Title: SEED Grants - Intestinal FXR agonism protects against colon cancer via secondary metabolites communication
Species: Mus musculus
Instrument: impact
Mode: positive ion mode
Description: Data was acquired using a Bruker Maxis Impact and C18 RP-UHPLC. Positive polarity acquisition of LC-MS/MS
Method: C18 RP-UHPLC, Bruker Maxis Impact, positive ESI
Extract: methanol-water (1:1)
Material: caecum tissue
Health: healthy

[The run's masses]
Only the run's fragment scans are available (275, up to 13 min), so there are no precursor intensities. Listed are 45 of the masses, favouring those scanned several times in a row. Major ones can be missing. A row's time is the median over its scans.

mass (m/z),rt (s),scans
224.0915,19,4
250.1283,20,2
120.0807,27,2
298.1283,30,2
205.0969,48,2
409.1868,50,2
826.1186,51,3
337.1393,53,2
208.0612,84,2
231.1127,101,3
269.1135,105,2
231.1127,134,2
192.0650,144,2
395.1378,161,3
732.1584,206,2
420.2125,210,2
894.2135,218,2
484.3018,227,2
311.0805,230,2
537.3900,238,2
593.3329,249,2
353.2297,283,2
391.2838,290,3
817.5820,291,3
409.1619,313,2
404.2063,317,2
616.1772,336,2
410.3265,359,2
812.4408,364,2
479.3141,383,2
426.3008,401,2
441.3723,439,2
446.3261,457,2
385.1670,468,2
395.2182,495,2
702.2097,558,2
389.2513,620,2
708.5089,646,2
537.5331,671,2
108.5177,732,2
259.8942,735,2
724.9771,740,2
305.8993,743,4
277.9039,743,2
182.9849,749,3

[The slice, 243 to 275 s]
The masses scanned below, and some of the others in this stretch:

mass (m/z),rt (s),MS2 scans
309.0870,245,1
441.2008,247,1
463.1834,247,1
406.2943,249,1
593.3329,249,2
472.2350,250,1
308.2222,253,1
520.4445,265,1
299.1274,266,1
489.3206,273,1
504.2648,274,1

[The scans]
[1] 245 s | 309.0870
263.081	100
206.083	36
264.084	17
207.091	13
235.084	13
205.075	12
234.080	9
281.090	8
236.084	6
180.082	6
Likely Flazin, O=C(O)c1cc2c([nH]c3ccccc32)c(-c2ccc(CO)o2)n1 (C17H12N2O4, [M+H]+). Likely class: Harmala alkaloids.
Assigned peaks: 205.075 C14H9N2+ | 206.083 C14H10N2+• | 207.091 C14H11N2+ | 263.081 C16H11N2O2+ loss of CH2O2
Possible structures for C17H12N2O4 [M+H]+ (probability): Flazin, O=C(O)c1cc2c([nH]c3ccccc32)c(-c2ccc(CO)o2)n1 80% | something else 20%

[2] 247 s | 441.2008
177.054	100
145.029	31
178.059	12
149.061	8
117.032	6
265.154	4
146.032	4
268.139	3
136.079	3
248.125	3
[M+H]+ of C24H28N2O6. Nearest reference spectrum Diferuloyl putrescine, c1c(C=CC(=O)NCCCCNC(=O)C=Cc2ccc(O)c(OC)c2)ccc(O)c1OC; the fit is partial, so an isomer is as likely. Compound class: Phenols.
Assigned peaks: 145.029 C9H5O2+ | 177.054 C10H9O3+ | 265.154 C14H21N2O3+

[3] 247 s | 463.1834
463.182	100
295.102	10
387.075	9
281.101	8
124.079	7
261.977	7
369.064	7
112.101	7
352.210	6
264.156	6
Comes out with scan 2, and the two masses fit one molecule, C24H28N2O6, as [M+H]+ there and [M+Na]+ here. So this ion is probably C24H28N2NaO6+.

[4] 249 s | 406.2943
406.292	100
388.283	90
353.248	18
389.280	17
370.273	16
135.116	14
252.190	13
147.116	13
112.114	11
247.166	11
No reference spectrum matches. Tentative formulas, best first: C24H40NO4+ 0.92. If right, neutral C24H39NO4, [M+H]+. If C24H40NO4+: fragments: 388.283 C24H38NO3+, 370.273 C24H36NO2+, 353.248 C24H33O2+, 147.116 C11H15+, 135.116 C10H15+. Precursor loses H2O to 388.283, 2 H2O to 370.273.

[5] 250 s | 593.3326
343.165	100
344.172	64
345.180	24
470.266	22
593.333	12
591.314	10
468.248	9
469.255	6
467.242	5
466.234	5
C33H45N4O6+; most likely C33H44N4O6 as [M+H]+. No structure assigned. Likely class: Tetrapyrroles and derivatives.
Assigned peaks: 343.165 C19H23N2O4+ | 344.172 C19H24N2O4+• | 345.180 C19H25N2O4+ | 466.234 C26H32N3O5+ | 467.242 C28H35O6+ | 468.248 C26H34N3O5+ | 593.333 C33H45N4O6+ (precursor)
Possible structures for C33H44N4O6 [M+H]+ (probability): CCC1=C(C)C(=O)NC1CC1=NC(=Cc2[nH]c(CC3NC(=O)C(CC)C3C)c(C)c2CCC(=O)O)C(CCC(=O)O)=C1C (in silico) 12% | CCC=C(C)C(Cc1[nH]c(C=C2N=C(CC3NC(=O)C(C)=C3CC)C(C)=C2CCC(=O)O)c(CCC(=O)O)c1C)NC=O 4% | something else 84%

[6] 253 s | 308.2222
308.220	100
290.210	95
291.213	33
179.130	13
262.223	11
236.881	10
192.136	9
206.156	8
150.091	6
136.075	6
C18H30NO3+; most likely C18H29NO3 as [M+H]+. No structure assigned. This scan alone may not settle the call.
Assigned peaks: 136.075 C8H10NO+ | 150.091 C9H12NO+ | 179.130 C11H17NO+• | 290.210 C18H28NO2+ loss of H2O | 308.220 C18H30NO3+ (precursor)
Possible structures for C18H29NO3 [M+H]+ (probability): O=C(O)CC1(CN2CC3(CCCCC3)CC2=O)CCCCC1 17% | CC(=O)CCCCCCCCCCc1c(O)ccc(C)[n+]1[O-] 6% | something else 77%

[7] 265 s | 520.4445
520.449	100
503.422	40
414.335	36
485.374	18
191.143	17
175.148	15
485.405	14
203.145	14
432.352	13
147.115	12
Tentative composition C31H58N3O3+. This scan alone may not settle the call.

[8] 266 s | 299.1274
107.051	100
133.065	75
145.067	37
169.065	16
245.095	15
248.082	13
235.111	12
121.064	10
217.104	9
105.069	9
Ion formula C18H19O4+; adduct and structure open.
Assigned peaks: 105.069 C8H9+ | 121.064 C8H9O+ | 133.065 C9H9O+ | 169.065 C12H9O+ | 235.111 C17H15O+ loss of CH2O2 + H2O | 245.095 C18H13O+ loss of 3 H2O | 248.082 C17H12O2+•
Possible structures for C18H18O4 [M+H]+ (probability): Enterolactone, O=C1OCC(Cc2cccc(O)c2)C1Cc1cccc(O)c1 28% | 3,4-bis[(4-hydroxyphenyl)methyl]oxolan-2-one, O=C1OCC(Cc2ccc(O)cc2)C1Cc1ccc(O)cc1 7% | something else 65%

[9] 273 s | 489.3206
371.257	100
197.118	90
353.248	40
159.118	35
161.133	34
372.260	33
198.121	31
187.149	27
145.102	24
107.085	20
Ion formula C29H45O6+; adduct and structure open. This scan alone may not settle the call.
Assigned peaks: 107.085 C8H11+ | 145.102 C11H13+ | 159.118 C12H15+ | 161.133 C12H17+ | 353.248 C24H33O2+ | 371.257 C24H35O3+
Possible structures for C29H44O6 [M+H]+ (probability): CC1(C)CCC2(C(=O)O)CCC3=C(CCC4C3(C)CCC3C4(C)CC(O)C(O)C3(C)C(=O)O)C2C1 14% | something else 86%

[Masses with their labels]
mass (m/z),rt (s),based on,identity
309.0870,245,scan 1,"likely Flazin, C17H12N2O4 [M+H]+"
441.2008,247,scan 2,"tentatively Diferuloyl putrescine or an isomer, C24H28N2O6 [M+H]+"
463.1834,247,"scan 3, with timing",probably [M+Na]+ of the molecule that gives 441.2008 (tentatively Diferuloyl putrescine or an isomer)
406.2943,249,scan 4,no label
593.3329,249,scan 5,probably C33H44N4O6 [M+H]+
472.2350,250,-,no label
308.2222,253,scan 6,probably C18H29NO3 [M+H]+
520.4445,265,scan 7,tentatively C31H58N3O3+
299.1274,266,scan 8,C18H19O4+
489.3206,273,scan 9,probably C29H45O6+
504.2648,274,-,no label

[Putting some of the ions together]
- At 247 s, 2 masses probably come from one molecule, tentatively Diferuloyl putrescine or an isomer (C24H28N2O6): 441.2008 [M+H]+ and 463.1834 [M+Na]+.